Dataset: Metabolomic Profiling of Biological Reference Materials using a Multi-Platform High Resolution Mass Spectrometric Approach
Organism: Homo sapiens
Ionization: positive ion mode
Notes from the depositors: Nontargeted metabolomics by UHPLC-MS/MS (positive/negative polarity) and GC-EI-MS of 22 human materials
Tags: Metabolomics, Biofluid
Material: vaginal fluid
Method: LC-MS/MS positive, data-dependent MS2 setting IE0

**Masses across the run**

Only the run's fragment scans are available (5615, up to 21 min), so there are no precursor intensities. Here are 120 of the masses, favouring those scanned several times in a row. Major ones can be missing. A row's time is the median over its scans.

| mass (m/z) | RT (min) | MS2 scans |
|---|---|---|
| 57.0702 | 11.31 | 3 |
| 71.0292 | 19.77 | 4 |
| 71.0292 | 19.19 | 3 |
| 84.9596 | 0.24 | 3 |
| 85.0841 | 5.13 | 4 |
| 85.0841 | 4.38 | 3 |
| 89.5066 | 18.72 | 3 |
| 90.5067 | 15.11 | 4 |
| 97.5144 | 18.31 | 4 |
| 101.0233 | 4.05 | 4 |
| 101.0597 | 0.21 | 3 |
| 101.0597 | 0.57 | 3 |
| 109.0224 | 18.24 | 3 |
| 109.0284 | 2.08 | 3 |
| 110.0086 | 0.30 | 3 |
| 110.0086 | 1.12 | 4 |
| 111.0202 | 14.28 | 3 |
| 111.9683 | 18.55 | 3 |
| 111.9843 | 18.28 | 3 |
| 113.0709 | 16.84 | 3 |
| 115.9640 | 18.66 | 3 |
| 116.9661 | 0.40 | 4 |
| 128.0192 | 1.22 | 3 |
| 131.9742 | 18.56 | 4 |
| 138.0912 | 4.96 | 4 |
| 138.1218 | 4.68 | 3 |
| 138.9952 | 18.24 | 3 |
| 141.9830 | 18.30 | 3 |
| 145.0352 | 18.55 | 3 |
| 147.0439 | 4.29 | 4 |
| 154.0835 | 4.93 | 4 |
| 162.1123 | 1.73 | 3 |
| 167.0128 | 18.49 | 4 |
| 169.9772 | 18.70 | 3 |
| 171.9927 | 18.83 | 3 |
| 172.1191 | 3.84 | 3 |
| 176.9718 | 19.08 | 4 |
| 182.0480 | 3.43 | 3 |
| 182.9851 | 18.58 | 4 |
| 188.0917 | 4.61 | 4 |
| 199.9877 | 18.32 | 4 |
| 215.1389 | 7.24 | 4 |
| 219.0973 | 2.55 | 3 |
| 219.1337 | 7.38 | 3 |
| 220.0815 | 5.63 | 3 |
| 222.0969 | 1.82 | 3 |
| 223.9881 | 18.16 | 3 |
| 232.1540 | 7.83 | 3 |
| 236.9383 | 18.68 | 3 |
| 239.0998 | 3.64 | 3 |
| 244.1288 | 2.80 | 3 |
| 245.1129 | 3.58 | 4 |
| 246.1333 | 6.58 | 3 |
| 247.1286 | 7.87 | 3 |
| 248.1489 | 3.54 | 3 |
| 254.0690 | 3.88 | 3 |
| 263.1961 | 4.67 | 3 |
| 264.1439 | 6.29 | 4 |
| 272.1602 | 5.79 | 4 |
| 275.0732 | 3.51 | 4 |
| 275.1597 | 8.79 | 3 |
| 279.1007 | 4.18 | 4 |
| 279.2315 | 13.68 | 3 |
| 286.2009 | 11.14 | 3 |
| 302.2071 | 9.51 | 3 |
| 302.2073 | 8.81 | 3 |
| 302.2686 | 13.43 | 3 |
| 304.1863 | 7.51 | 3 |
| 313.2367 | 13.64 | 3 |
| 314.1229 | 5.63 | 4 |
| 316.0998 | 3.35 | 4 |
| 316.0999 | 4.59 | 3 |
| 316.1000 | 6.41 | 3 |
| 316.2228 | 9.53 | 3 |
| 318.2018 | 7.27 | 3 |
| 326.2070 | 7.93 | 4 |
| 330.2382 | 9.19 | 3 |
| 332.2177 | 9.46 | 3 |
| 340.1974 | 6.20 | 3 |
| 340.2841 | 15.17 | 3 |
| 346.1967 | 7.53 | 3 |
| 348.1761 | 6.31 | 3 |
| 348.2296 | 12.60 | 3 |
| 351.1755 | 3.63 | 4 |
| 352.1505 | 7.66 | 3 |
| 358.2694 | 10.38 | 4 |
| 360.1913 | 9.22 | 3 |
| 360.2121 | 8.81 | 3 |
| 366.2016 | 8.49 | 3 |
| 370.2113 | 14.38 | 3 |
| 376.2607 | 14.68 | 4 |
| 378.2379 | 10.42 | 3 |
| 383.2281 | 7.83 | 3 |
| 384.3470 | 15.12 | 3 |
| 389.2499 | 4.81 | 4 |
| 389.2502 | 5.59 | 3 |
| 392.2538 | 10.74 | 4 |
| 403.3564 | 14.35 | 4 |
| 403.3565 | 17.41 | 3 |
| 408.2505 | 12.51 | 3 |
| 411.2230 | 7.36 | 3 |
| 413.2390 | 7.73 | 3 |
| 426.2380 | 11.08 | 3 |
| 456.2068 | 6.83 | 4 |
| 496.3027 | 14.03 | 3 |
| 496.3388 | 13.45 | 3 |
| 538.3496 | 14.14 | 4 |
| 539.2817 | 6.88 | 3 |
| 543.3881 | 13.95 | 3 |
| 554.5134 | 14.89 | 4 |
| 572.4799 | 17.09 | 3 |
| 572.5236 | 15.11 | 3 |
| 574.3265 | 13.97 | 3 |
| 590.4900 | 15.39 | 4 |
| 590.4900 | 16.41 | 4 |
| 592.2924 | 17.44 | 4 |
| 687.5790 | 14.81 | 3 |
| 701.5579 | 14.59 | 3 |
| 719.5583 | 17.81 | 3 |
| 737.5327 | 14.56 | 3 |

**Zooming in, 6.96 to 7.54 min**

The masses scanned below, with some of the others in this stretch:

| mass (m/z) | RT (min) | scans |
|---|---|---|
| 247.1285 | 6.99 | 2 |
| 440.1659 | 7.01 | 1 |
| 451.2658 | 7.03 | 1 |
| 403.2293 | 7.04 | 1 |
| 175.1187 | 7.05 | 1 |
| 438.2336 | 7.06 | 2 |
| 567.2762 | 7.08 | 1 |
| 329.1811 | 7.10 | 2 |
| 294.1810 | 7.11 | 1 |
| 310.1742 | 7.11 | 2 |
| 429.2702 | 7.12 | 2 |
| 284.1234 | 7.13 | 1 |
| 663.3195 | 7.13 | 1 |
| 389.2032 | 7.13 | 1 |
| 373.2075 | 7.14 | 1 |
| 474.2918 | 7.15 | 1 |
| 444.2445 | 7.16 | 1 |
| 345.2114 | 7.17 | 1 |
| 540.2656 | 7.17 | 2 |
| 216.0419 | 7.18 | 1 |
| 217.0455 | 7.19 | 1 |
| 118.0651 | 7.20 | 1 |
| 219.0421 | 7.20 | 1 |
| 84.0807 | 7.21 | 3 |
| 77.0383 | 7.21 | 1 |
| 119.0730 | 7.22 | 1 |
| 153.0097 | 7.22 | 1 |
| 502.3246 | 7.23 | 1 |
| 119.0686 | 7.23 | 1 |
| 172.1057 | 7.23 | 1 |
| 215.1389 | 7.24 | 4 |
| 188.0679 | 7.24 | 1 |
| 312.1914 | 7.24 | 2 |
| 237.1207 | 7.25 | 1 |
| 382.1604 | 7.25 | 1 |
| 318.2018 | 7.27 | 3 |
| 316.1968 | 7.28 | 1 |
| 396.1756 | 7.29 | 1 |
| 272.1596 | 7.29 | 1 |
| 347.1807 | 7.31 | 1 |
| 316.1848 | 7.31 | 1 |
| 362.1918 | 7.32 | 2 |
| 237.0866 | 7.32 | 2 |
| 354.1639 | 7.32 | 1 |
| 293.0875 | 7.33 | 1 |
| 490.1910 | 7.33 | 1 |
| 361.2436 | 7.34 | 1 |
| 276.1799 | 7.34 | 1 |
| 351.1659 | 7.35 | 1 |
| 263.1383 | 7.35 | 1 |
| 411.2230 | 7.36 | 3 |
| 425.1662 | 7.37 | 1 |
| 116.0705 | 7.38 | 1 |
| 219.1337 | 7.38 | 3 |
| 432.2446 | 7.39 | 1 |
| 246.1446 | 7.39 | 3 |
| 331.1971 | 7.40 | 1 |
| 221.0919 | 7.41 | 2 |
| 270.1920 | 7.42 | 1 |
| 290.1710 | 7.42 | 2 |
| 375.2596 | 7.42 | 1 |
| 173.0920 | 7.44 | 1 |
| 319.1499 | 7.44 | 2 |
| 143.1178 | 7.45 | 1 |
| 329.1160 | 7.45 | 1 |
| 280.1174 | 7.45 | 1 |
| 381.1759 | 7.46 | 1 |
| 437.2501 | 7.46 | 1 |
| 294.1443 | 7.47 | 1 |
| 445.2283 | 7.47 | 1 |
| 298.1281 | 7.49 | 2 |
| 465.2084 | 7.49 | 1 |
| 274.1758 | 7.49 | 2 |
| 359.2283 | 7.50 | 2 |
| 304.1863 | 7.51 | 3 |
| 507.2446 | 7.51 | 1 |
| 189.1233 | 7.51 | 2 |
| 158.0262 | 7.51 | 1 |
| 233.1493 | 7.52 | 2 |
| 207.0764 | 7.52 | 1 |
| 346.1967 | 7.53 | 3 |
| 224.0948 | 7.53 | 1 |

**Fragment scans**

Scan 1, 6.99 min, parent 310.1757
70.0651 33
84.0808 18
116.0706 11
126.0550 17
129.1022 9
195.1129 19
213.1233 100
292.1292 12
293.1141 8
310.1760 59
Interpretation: Likely Pro-Pro-Pro, O=C(O)C1CCCN1C(=O)C1CCCN1C(=O)C1CCCN1 or a close isomer (C15H23N3O4, [M+H]+). Confidence 0.75. Class: Polypeptides.
Annotated peaks:
  m/z 310.1760 C15H24N3O4+ (precursor)
  m/z 213.1233 C10H17N2O3+ (C5H7NO lost)
  m/z 195.1129 C10H15N2O2+
  m/z 129.1022 C6H13N2O+
  m/z 126.0550 C6H8NO2+
  m/z 116.0706 C5H10NO2+
  m/z 84.0808 C5H10N+
  m/z 70.0651 C4H8N+

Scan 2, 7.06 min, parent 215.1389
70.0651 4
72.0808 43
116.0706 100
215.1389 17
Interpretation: Likely Valylproline, CC(C)C(N)C(=O)N1CCCC1C(=O)O or a close isomer (C10H18N2O3, [M+H]+). Confidence 0.77. Class: Carboxylic acids and derivatives.
Annotated peaks:
  m/z 215.1389 C10H19N2O3+ (precursor)
  m/z 116.0706 C5H10NO2+ (C5H9NO lost)
  m/z 72.0808 C4H10N+
  m/z 70.0651 C4H8N+

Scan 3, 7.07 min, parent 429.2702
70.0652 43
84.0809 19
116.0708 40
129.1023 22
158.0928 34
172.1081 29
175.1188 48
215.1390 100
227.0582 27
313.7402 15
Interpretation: Ion formula probably C20H37N4O6+. Confidence 0.55.
Annotated peaks:
  m/z 227.0582 C13H9NO3+•
  m/z 215.1390 C10H19N2O3+
  m/z 175.1188 C6H15N4O2+
  m/z 172.1081 C7H14N3O2+
  m/z 158.0928 C6H12N3O2+
  m/z 129.1023 C6H13N2O+
  m/z 116.0708 C5H10NO2+
  m/z 84.0809 C5H10N+
  m/z 70.0652 C4H8N+

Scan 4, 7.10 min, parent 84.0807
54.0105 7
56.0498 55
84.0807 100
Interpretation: Ion formula C5H10N+; adduct and structure open. This scan alone may not settle the call. Confidence 0.98.
Structure candidates for C5H9N [M+H]+, most likely first:
  Pentanenitrile, CCCCC#N: 0.11
  2-Methylbutyronitrile, CCC(C)C#N: 0.06
  something else: 0.83
Annotated peaks:
  m/z 84.0807 C5H10N+ (precursor)
  m/z 56.0498 C3H6N+ (C2H4 lost)

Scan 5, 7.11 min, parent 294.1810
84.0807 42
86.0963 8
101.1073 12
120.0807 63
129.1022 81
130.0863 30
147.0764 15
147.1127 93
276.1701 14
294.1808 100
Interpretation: [M+H]+ of C15H23N3O3; a weak lead is phenylalanyllysine, NCCCCC(NC(=O)C(N)Cc1ccccc1)C(=O)O or something close to it. Confidence 0.53. Class: Carboxylic acids and derivatives.
Structure candidates for C15H23N3O3 [M+H]+, most likely first:
  phenylalanyllysine, NCCCCC(NC(=O)C(N)Cc1ccccc1)C(=O)O: 0.42
  something else: 0.58
Annotated peaks:
  m/z 294.1808 C15H24N3O3+ (precursor)
  m/z 276.1701 C15H22N3O2+ (H2O lost)
  m/z 147.1127 C6H15N2O2+
  m/z 147.0764 C5H11N2O3+
  m/z 130.0863 C6H12NO2+
  m/z 129.1022 C6H13N2O+
  m/z 120.0807 C8H10N+
  m/z 101.1073 C5H13N2+
  m/z 86.0963 C5H12N+
  m/z 84.0807 C5H10N+

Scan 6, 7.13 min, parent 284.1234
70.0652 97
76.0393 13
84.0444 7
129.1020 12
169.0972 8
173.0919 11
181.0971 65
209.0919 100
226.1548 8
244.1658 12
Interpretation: C12H18N3O5+; most likely C12H17N3O5 as [M+H]+. No structure assigned. Confidence 0.86.
Structure candidates for C12H17N3O5 [M+H]+, most likely first:
  O=C(O)CNC(=O)C1CCCN1C(=O)C1CCC(=O)N1 (in silico): 0.16
  O=C1CCC(C(=O)NCC(=O)N2CCCC2C(=O)O)N1: 0.06
  something else: 0.78
Annotated peaks:
  m/z 209.0919 C10H13N2O3+ (C2H5NO2 lost)
  m/z 181.0971 C9H13N2O2+
  m/z 173.0919 C7H13N2O3+
  m/z 169.0972 C8H13N2O2+
  m/z 129.1020 C6H13N2O+
  m/z 84.0444 C4H6NO+
  m/z 76.0393 C2H6NO2+
  m/z 70.0652 C4H8N+

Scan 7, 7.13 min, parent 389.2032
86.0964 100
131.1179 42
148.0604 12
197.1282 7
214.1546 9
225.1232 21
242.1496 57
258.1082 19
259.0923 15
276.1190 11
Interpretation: C16H29N4O7+; most likely C16H28N4O7 as [M+H]+. No structure assigned. Confidence 0.97.
Structure candidates for C16H28N4O7 [M+H]+, most likely first:
  Ile-Gln-Glu, CCC(C)C(N)C(=O)NC(CCC(N)=O)C(=O)NC(CCC(=O)O)C(=O)O: 0.17
  Leu-Gln-Glu, CC(C)CC(N)C(=O)NC(CCC(N)=O)C(=O)NC(CCC(=O)O)C(=O)O: 0.11
  something else: 0.72
Annotated peaks:
  m/z 276.1190 C10H18N3O6+
  m/z 259.0923 C10H15N2O6+
  m/z 258.1082 C10H16N3O5+
  m/z 242.1496 C11H20N3O3+
  m/z 225.1232 C11H17N2O3+
  m/z 214.1546 C10H20N3O2+
  m/z 197.1282 C10H17N2O2+
  m/z 148.0604 C5H10NO4+
  m/z 131.1179 C6H15N2O+
  m/z 86.0964 C5H12N+

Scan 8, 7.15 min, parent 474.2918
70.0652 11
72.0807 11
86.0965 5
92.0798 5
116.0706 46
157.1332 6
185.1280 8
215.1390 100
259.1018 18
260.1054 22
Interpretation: Ion formula probably C21H40N5O7+. Confidence 0.62.
Annotated peaks:
  m/z 260.1054 C16H12N4+•
  m/z 215.1390 C10H19N2O3+
  m/z 185.1280 C9H17N2O2+
  m/z 157.1332 C8H17N2O+
  m/z 116.0706 C5H10NO2+
  m/z 86.0965 C5H12N+
  m/z 72.0807 C4H10N+
  m/z 70.0652 C4H8N+

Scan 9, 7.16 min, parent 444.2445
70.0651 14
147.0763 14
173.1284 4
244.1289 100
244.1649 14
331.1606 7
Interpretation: C19H34N5O7+; most likely C19H33N5O7 as [M+H]+. No structure assigned. Confidence 0.94.
Annotated peaks:
  m/z 331.1606 C13H23N4O6+
  m/z 244.1649 C11H22N3O3+
  m/z 244.1289 C10H18N3O4+
  m/z 173.1284 C8H17N2O2+
  m/z 147.0763 C5H11N2O3+
  m/z 70.0651 C4H8N+

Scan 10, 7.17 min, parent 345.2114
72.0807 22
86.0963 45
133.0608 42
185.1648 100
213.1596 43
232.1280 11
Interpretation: C15H29N4O5+; most likely C15H28N4O5 as [M+H]+. No structure assigned. Confidence 0.98. Class: Polypeptides.
Structure candidates for C15H28N4O5 [M+H]+, most likely first:
  Val-Leu-Asn, CC(C)CC(NC(=O)C(N)C(C)C)C(=O)NC(CC(N)=O)C(=O)O: 0.21
  Val-Ile-Asn, CCC(C)C(NC(=O)C(N)C(C)C)C(=O)NC(CC(N)=O)C(=O)O: 0.08
  something else: 0.71
Annotated peaks:
  m/z 213.1596 C11H21N2O2+
  m/z 185.1648 C10H21N2O+
  m/z 133.0608 C4H9N2O3+
  m/z 86.0963 C5H12N+
  m/z 72.0807 C4H10N+

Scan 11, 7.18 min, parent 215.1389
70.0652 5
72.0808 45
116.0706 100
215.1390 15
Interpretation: Likely Valylproline, CC(C)C(N)C(=O)N1CCCC1C(=O)O or a close isomer (C10H18N2O3, [M+H]+). Confidence 0.77. Class: Carboxylic acids and derivatives.
Annotated peaks:
  m/z 215.1390 C10H19N2O3+ (precursor)
  m/z 116.0706 C5H10NO2+ (C5H9NO lost)
  m/z 72.0808 C4H10N+
  m/z 70.0652 C4H8N+

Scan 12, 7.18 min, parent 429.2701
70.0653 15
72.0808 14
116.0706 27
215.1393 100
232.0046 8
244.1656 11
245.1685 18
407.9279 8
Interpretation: Ion formula probably C20H37N4O6+. Confidence 0.69.
Annotated peaks:
  m/z 244.1656 C11H22N3O3+
  m/z 215.1393 C10H19N2O3+
  m/z 116.0706 C5H10NO2+
  m/z 72.0808 C4H10N+
  m/z 70.0653 C4H8N+

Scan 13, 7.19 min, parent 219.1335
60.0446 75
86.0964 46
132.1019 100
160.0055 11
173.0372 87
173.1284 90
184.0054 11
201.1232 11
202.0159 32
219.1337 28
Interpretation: [M+H]+ of C9H18N2O4; a weak lead is Serylleucine, CC(C)CC(NC(=O)C(N)CO)C(=O)O or something close to it. Confidence 0.62. Class: Carboxylic acids and derivatives.
Annotated peaks:
  m/z 219.1337 C9H19N2O4+ (precursor)
  m/z 201.1232 C9H17N2O3+ (H2O lost)
  m/z 173.1284 C8H17N2O2+ (CH2O2 lost)
  m/z 132.1019 C6H14NO2+ (C3H5NO2 lost)
  m/z 86.0964 C5H12N+
  m/z 60.0446 C2H6NO+

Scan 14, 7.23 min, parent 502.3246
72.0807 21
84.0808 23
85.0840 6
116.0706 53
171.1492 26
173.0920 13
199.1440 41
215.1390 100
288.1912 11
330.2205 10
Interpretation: Small ions: 173.0920 C7H13N2O3+, 171.1492 C9H19N2O+, 116.0706 C5H10NO2+, 84.0808 C5H10N+, 72.0807 C4H10N+. Often a marker: 84.0808 (lysine or pipecolate immonium); isomers are possible. No confident formula. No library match.

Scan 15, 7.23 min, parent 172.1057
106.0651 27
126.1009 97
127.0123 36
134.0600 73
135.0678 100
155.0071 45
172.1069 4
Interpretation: Mass differences fit CH2O2 to 126.1009. No confident formula. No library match.

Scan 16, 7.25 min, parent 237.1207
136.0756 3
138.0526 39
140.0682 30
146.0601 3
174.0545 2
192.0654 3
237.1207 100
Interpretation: Appears at about the same time as scan 2, and together they fit one molecule, C10H18N2O3, as [M+H]+ there and [M+Na]+ here. That would make the ion C10H18N2NaO3+.
Structure candidates for C10H18N2O3 [M+Na]+, most likely first:
  H-Pro-Val-OH, CC(C)C(NC(=O)C1CCCN1)C(=O)O: 0.10
  Valylproline, CC(C)C(N)C(=O)N1CCCC1C(=O)O: 0.09
  something else: 0.81
Annotated peaks:
  m/z 237.1207 C10H18N2NaO3+ (precursor)
  m/z 146.0601 C9H8NO+
  m/z 140.0682 C5H11NNaO2+ (C5H7NO lost)
  m/z 138.0526 C5H9NNaO2+ (C5H9NO lost)
  m/z 136.0756 C8H10NO+

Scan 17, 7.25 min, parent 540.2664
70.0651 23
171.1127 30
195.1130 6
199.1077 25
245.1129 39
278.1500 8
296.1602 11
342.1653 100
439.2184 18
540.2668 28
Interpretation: Small ions: 171.1127 C8H15N2O2+, 70.0651 C4H8N+. Often a marker: 70.0651 (proline immonium); isomers are possible. Formula candidates: C24H38N5O9+, score 0.13. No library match.

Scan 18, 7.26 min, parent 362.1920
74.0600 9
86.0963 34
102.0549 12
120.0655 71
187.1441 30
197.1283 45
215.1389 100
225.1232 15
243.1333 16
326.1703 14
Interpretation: C15H28N3O7+; most likely C15H27N3O7 as [M+H]+. No structure assigned. Confidence 0.94. Class: Polypeptides.
Structure candidates for C15H27N3O7 [M+H]+, most likely first:
  Leu-Thr-Glu, CC(C)CC(N)C(=O)NC(C(=O)NC(CCC(=O)O)C(=O)O)C(C)O: 0.12
  Ile-Thr-Glu, CCC(C)C(N)C(=O)NC(C(=O)NC(CCC(=O)O)C(=O)O)C(C)O: 0.09
  something else: 0.79
Annotated peaks:
  m/z 326.1703 C15H24N3O5+ (2 H2O lost)
  m/z 243.1333 C11H19N2O4+
  m/z 225.1232 C11H17N2O3+
  m/z 215.1389 C10H19N2O3+
  m/z 197.1283 C10H17N2O2+
  m/z 187.1441 C9H19N2O2+
  m/z 120.0655 C4H10NO3+
  m/z 102.0549 C4H8NO2+
  m/z 86.0963 C5H12N+
  m/z 74.0600 C3H8NO+

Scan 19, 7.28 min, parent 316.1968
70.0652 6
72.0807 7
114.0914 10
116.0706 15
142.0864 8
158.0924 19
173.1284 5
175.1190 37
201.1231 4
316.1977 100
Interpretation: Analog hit: isoleucylarginine | CCC(C)C(N)C(=O)NC(CCCN=C(N)N)C(=O)O | [M+H]+ | delta +27.9949 | +CO. Ion C13H26N5O4+, neutral C13H25N5O4. Treat the relationship as a lead only.
Annotated peaks:
  m/z 316.1977 C13H26N5O4+ (precursor)
  m/z 175.1190 C6H15N4O2+
  m/z 158.0924 C6H12N3O2+
  m/z 116.0706 C5H10NO2+
  m/z 114.0914 C6H12NO+
  m/z 72.0807 C4H10N+
  m/z 70.0652 C4H8N+

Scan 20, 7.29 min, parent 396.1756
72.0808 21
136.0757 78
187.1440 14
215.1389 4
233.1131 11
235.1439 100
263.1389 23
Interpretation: C18H26N3O7+; most likely C18H25N3O7 as [M+H]+. No structure assigned. Confidence 0.98.
Structure candidates for C18H25N3O7 [M+H]+, most likely first:
  Tyr-Val-Asp, CC(C)C(NC(=O)C(N)Cc1ccc(O)cc1)C(=O)NC(CC(=O)O)C(=O)O: 0.44
  something else: 0.56
Annotated peaks:
  m/z 263.1389 C14H19N2O3+
  m/z 235.1439 C13H19N2O2+
  m/z 233.1131 C9H17N2O5+
  m/z 215.1389 C10H19N2O3+
  m/z 187.1440 C9H19N2O2+
  m/z 136.0757 C8H10NO+
  m/z 72.0808 C4H10N+

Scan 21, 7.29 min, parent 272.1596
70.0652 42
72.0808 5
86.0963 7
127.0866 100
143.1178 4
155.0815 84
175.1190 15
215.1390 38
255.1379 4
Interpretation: [M+H]+ of C12H21N3O4; a weak lead is Gly-Pro-Val, CC(C)C(NC(=O)C1CCCN1C(=O)CN)C(=O)O or something close to it. Confidence 0.67. Class: Polypeptides.
Annotated peaks:
  m/z 215.1390 C10H19N2O3+ (C2H3NO lost)
  m/z 155.0815 C7H11N2O2+
  m/z 143.1178 C7H15N2O+
  m/z 127.0866 C6H11N2O+
  m/z 86.0963 C5H12N+
  m/z 72.0808 C4H10N+
  m/z 70.0652 C4H8N+

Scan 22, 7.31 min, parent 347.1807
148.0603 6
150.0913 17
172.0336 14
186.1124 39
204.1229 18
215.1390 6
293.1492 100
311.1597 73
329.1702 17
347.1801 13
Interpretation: C15H27N2O7+; most likely C15H26N2O7 as [M+H]+. No structure assigned. Confidence 0.73. Class: Carboxylic acids and derivatives.
Annotated peaks:
  m/z 347.1801 C15H27N2O7+ (precursor)
  m/z 329.1702 C15H25N2O6+ (H2O lost)
  m/z 311.1597 C15H23N2O5+ (2 H2O lost)
  m/z 293.1492 C15H21N2O4+ (3 H2O lost)
  m/z 215.1390 C10H19N2O3+
  m/z 204.1229 C9H18NO4+
  m/z 186.1124 C9H16NO3+
  m/z 150.0913 C9H12NO+
  m/z 148.0603 C5H10NO4+

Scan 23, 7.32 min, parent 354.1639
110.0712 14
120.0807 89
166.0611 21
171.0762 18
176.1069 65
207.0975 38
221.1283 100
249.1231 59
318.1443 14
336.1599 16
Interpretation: Likely Phe-Thr-Ser, CC(O)C(NC(=O)C(N)Cc1ccccc1)C(=O)NC(CO)C(=O)O or a close isomer (C16H23N3O6, [M+H]+). Confidence 0.72. Class: Polypeptides.
Annotated peaks:
  m/z 318.1443 C16H20N3O4+ (2 H2O lost)
  m/z 249.1231 C13H17N2O3+
  m/z 221.1283 C12H17N2O2+
  m/z 207.0975 C7H15N2O5+
  m/z 176.1069 C11H14NO+
  m/z 171.0762 C7H11N2O3+
  m/z 166.0611 C7H8N3O2+
  m/z 120.0807 C8H10N+
  m/z 110.0712 C5H8N3+

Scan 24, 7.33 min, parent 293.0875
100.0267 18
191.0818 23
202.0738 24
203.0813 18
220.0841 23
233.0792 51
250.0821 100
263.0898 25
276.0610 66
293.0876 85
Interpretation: C12H13N4O5+; most likely C12H12N4O5 as [M+H]+. No structure assigned. Confidence 0.74.
Annotated peaks:
  m/z 293.0876 C12H13N4O5+ (precursor)
  m/z 276.0610 C12H10N3O5+ (NH3 lost)
  m/z 250.0821 C11H12N3O4+ (HNCO lost)
  m/z 233.0792 C11H11N3O3+•
  m/z 220.0841 C11H12N2O3+•
  m/z 203.0813 C11H11N2O2+ (CH2N2O3 lost)
  m/z 202.0738 C11H10N2O2+•
  m/z 191.0818 C10H11N2O2+

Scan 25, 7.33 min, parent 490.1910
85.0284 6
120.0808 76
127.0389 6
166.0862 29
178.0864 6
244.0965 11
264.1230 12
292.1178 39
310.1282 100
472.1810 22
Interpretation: C21H32NO12+; most likely C21H31NO12 as [M+H]+. No structure assigned. Confidence 0.96. Class: Carboxylic acids and derivatives.
Structure candidates for C21H31NO12 [M+H]+, most likely first:
  O=C(O)C(Cc1ccccc1)NCC1(O)OCC(O)C(OC2OC(CO)C(O)C(O)C2O)C1O: 0.24
  O=C(O)C(Cc1ccccc1)NCC1(O)OC(CO)C(OC2OC(CO)C(O)C(O)C2O)C1O (in silico): 0.06
  something else: 0.70
Annotated peaks:
  m/z 472.1810 C21H30NO11+ (H2O lost)
  m/z 310.1282 C15H20NO6+
  m/z 292.1178 C15H18NO5+
  m/z 264.1230 C14H18NO4+
  m/z 244.0965 C14H14NO3+
  m/z 178.0864 C10H12NO2+
  m/z 166.0862 C9H12NO2+
  m/z 127.0389 C6H7O3+
  m/z 120.0808 C8H10N+
  m/z 85.0284 C4H5O2+

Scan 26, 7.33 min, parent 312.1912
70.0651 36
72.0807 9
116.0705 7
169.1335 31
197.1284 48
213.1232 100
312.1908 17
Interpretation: [M+H]+ of Val-pro-pro (C15H25N3O4); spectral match. CC(C)C(N)C(=O)N1CCCC1C(=O)N1CCCC1C(=O)O. Compound class: Organic Polymers > Polypeptides.
Annotated peaks:
  m/z 312.1908 C15H26N3O4+ (precursor)
  m/z 213.1232 C10H17N2O3+ (C5H9NO lost)
  m/z 197.1284 C10H17N2O2+
  m/z 169.1335 C9H17N2O+
  m/z 116.0705 C5H10NO2+
  m/z 72.0807 C4H10N+ valine immonium
  m/z 70.0651 C4H8N+ pyrrolinium (proline/pyrrolidine immonium)

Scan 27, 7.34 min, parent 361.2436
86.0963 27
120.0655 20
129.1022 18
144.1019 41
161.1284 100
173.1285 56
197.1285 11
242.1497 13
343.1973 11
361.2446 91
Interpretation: C16H33N4O5+; most likely C16H32N4O5 as [M+H]+. No structure assigned. Confidence 0.97.
Annotated peaks:
  m/z 361.2446 C16H33N4O5+ (precursor)
  m/z 242.1497 C11H20N3O3+
  m/z 197.1285 C10H17N2O2+
  m/z 173.1285 C8H17N2O2+
  m/z 161.1284 C7H17N2O2+
  m/z 144.1019 C7H14NO2+
  m/z 129.1022 C6H13N2O+
  m/z 120.0655 C4H10NO3+
  m/z 86.0963 C5H12N+

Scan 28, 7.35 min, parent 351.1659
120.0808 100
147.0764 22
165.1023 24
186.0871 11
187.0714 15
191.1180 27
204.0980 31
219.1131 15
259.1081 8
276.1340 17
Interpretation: Likely Phe-Gln-Gly, NC(=O)CCC(NC(=O)C(N)Cc1ccccc1)C(=O)NCC(=O)O or a close isomer (C16H22N4O5, [M+H]+). Confidence 0.81.
Annotated peaks:
  m/z 276.1340 C14H18N3O3+ (C2H5NO2 lost)
  m/z 259.1081 C14H15N2O3+ (C2H8N2O2 lost)
  m/z 219.1131 C12H15N2O2+
  m/z 204.0980 C7H14N3O4+
  m/z 191.1180 C11H15N2O+
  m/z 187.0714 C7H11N2O4+
  m/z 186.0871 C7H12N3O3+
  m/z 165.1023 C9H13N2O+
  m/z 147.0764 C5H11N2O3+
  m/z 120.0808 C8H10N+

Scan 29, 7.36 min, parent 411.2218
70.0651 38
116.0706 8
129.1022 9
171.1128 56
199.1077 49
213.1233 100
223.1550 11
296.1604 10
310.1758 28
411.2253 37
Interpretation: C19H31N4O6+; most likely C19H30N4O6 as [M+H]+. No structure assigned. Confidence 0.98. Class: Polypeptides.
Structure candidates for C19H30N4O6 [M+H]+, most likely first:
  CC(O)C(N)C(=O)N1CCCC1C(=O)N1CCCC1C(=O)N1CCCC1C(=O)O (in silico): 0.22
  something else: 0.78
Annotated peaks:
  m/z 411.2253 C19H31N4O6+ (precursor)
  m/z 310.1758 C15H24N3O4+
  m/z 296.1604 C14H22N3O4+
  m/z 223.1550 C11H19N4O+
  m/z 213.1233 C10H17N2O3+
  m/z 199.1077 C9H15N2O3+
  m/z 171.1128 C8H15N2O2+
  m/z 129.1022 C6H13N2O+
  m/z 116.0706 C5H10NO2+
  m/z 70.0651 C4H8N+

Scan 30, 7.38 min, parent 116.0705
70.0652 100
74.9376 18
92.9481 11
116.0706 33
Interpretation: [M+H]+ of C5H9NO2: Proline, O=C(O)C1CCCN1. Confidence 0.97. Class: Carboxylic acids and derivatives.
Structure candidates for C5H9NO2 [M+H]+, most likely first:
  Proline, O=C(O)C1CCCN1: 0.97
  something else: 0.03
Annotated peaks:
  m/z 116.0706 C5H10NO2+ (precursor)
  m/z 70.0652 C4H8N+ pyrrolinium (proline/pyrrolidine immonium)

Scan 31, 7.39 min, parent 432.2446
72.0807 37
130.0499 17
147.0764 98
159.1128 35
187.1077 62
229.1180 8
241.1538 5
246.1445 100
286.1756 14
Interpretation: C18H34N5O7+; most likely C18H33N5O7 as [M+H]+. No structure assigned. Confidence 0.98. Class: Carboxylic acids and derivatives.
Structure candidates for C18H33N5O7 [M+H]+, most likely first:
  CC(C)C(NC(=O)C(N)CO)C(=O)NC(C(=O)NC(CCC(N)=O)C(=O)O)C(C)C (in silico): 0.17
  something else: 0.83
Annotated peaks:
  m/z 286.1756 C13H24N3O4+
  m/z 246.1445 C10H20N3O4+
  m/z 241.1538 C12H21N2O3+
  m/z 229.1180 C10H17N2O4+
  m/z 187.1077 C8H15N2O3+
  m/z 159.1128 C7H15N2O2+
  m/z 147.0764 C5H11N2O3+
  m/z 130.0499 C5H8NO3+
  m/z 72.0807 C4H10N+

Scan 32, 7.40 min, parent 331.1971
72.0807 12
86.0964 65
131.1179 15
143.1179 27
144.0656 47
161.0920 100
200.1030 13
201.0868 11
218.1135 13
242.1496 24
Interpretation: C14H27N4O5+; most likely C14H26N4O5 as [M+H]+. No structure assigned. Confidence 0.94.
Annotated peaks:
  m/z 242.1496 C11H20N3O3+ (C3H7NO2 lost)
  m/z 218.1135 C8H16N3O4+
  m/z 201.0868 C8H13N2O4+
  m/z 200.1030 C8H14N3O3+
  m/z 161.0920 C6H13N2O3+
  m/z 144.0656 C6H10NO3+
  m/z 143.1179 C7H15N2O+
  m/z 131.1179 C6H15N2O+
  m/z 86.0964 C5H12N+
  m/z 72.0807 C4H10N+

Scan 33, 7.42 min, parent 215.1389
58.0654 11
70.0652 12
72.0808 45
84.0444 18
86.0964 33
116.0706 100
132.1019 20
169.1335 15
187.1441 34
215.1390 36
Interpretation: Ion formula C10H19N2O3+; adduct and structure open. This scan alone may not settle the call. Confidence 0.98.
Annotated peaks:
  m/z 215.1390 C10H19N2O3+ (precursor)
  m/z 187.1441 C9H19N2O2+ (CO lost)
  m/z 169.1335 C9H17N2O+ (CH2O2 lost)
  m/z 132.1019 C6H14NO2+ (C4H5NO lost)
  m/z 116.0706 C5H10NO2+ (C5H9NO lost)
  m/z 86.0964 C5H12N+
  m/z 84.0444 C4H6NO+
  m/z 72.0808 C4H10N+
  m/z 70.0652 C4H8N+
  m/z 58.0654 C3H8N+

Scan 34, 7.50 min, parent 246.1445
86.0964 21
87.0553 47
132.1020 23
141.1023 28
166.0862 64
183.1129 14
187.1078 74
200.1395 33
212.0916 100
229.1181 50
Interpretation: Ion formula C10H20N3O4+; adduct and structure open. Confidence 1.00. Class: Carboxylic acids and derivatives.
Annotated peaks:
  m/z 229.1181 C10H17N2O4+ (NH3 lost)
  m/z 200.1395 C9H18N3O2+ (CH2O2 lost)
  m/z 187.1078 C8H15N2O3+ (C2H5NO lost)
  m/z 183.1129 C9H15N2O2+ (CH5NO2 lost)
  m/z 166.0862 C9H12NO2+
  m/z 141.1023 C7H13N2O+
  m/z 132.1020 C6H14NO2+
  m/z 87.0553 C3H7N2O+
  m/z 86.0964 C5H12N+

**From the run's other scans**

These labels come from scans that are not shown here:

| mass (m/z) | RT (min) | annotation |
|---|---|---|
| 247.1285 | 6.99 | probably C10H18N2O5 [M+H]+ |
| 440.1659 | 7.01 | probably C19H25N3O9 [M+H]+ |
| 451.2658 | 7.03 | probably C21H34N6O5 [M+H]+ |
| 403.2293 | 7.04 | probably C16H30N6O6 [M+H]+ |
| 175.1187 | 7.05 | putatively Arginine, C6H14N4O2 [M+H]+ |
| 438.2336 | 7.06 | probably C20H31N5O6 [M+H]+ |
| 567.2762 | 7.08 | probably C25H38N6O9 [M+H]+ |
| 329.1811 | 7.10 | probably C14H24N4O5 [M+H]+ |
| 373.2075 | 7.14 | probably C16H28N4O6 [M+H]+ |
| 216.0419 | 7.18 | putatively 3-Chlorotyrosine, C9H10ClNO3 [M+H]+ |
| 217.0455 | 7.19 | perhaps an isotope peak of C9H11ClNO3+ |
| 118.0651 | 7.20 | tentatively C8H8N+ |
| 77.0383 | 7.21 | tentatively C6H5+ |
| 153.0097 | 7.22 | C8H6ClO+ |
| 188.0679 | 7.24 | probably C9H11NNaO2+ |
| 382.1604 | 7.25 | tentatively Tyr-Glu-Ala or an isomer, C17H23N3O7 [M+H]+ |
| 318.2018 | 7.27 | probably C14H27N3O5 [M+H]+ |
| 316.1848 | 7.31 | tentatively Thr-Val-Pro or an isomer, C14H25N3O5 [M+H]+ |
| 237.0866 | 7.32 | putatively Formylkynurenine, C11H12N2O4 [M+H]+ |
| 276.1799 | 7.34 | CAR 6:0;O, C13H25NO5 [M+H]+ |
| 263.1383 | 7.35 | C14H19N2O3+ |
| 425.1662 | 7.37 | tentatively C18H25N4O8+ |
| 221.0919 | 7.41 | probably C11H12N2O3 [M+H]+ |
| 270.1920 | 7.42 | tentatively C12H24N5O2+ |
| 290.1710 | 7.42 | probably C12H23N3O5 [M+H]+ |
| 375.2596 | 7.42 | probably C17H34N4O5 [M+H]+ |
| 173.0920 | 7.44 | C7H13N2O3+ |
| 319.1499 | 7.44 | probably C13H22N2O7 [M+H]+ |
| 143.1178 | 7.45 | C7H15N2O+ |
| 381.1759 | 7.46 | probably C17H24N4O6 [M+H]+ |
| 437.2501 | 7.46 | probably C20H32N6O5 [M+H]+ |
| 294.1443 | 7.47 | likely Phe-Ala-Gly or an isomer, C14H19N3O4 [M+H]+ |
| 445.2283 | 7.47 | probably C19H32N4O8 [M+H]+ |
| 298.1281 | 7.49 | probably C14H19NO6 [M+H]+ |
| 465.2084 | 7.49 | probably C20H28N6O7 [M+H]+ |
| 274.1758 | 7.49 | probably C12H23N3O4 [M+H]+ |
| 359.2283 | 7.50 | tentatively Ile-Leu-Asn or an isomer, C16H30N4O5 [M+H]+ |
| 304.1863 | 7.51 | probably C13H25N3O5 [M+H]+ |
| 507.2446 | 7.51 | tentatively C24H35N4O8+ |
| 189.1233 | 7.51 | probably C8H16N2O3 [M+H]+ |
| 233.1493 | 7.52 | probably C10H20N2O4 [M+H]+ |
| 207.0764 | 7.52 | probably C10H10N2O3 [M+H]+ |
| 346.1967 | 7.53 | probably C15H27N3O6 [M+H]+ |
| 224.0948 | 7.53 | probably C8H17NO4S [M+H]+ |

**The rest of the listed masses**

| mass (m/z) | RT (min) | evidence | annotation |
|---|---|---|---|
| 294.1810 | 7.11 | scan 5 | tentatively phenylalanyllysine or an isomer, C15H23N3O3 [M+H]+ |
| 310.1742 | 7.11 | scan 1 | likely Pro-Pro-Pro or an isomer, C15H23N3O4 [M+H]+ |
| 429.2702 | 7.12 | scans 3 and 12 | tentatively C20H37N4O6+ |
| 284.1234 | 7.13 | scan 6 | probably C12H17N3O5 [M+H]+ |
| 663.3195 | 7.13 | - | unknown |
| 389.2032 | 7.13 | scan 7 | probably C16H28N4O7 [M+H]+ |
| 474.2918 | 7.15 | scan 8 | tentatively C21H40N5O7+ |
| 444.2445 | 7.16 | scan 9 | probably C19H33N5O7 [M+H]+ |
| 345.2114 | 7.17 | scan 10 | probably C15H28N4O5 [M+H]+ |
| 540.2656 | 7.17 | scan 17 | unknown |
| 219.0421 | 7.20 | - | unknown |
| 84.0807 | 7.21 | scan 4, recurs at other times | probably C5H10N+ (perhaps background, or a peak's tail) |
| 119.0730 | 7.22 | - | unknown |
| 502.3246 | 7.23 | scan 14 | unknown |
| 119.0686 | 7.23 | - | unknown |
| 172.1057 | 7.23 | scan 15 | unknown |
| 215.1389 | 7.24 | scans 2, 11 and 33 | likely Valylproline or an isomer, C10H18N2O3 [M+H]+ |
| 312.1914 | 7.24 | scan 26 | putatively Val-pro-pro, C15H25N3O4 [M+H]+ |
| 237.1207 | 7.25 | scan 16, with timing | probably [M+Na]+ of the molecule that gives 215.1389 (likely Valylproline or an isomer) |
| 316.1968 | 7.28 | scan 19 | probably C13H25N5O4 [M+H]+ |
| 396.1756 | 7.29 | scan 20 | probably C18H25N3O7 [M+H]+ |
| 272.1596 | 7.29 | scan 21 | tentatively Gly-Pro-Val or an isomer, C12H21N3O4 [M+H]+ |
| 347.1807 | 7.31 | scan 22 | probably C15H26N2O7 [M+H]+ |
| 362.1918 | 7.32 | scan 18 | probably C15H27N3O7 [M+H]+ |
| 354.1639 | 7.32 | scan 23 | likely Phe-Thr-Ser or an isomer, C16H23N3O6 [M+H]+ |
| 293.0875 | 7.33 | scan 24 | probably C12H12N4O5 [M+H]+ |
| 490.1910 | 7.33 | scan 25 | probably C21H31NO12 [M+H]+ |
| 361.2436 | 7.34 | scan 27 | probably C16H32N4O5 [M+H]+ |
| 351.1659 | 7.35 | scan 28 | likely Phe-Gln-Gly or an isomer, C16H22N4O5 [M+H]+ |
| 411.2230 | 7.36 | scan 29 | probably C19H30N4O6 [M+H]+ |
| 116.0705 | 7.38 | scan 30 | Proline, C5H9NO2 [M+H]+ |
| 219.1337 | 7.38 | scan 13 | tentatively Serylleucine or an isomer, C9H18N2O4 [M+H]+ |
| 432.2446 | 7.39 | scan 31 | probably C18H33N5O7 [M+H]+ |
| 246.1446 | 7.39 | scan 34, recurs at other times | C10H20N3O4+ (perhaps background, or a peak's tail) |
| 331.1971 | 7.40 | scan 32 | probably C14H26N4O5 [M+H]+ |
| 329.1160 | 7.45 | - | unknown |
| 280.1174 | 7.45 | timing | probably [M+H-H2O]+ of the molecule that gives 298.1281 (C14H19NO6) |
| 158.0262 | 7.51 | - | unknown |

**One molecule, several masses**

- At 7.24 min, 2 masses probably come from one molecule, likely Valylproline or an isomer (C10H18N2O3): 215.1389 [M+H]+ and 237.1207 [M+Na]+.
- At 7.49 min, 2 masses probably come from one molecule, C14H19NO6: 298.1281 [M+H]+ and 280.1174 [M+H-H2O]+.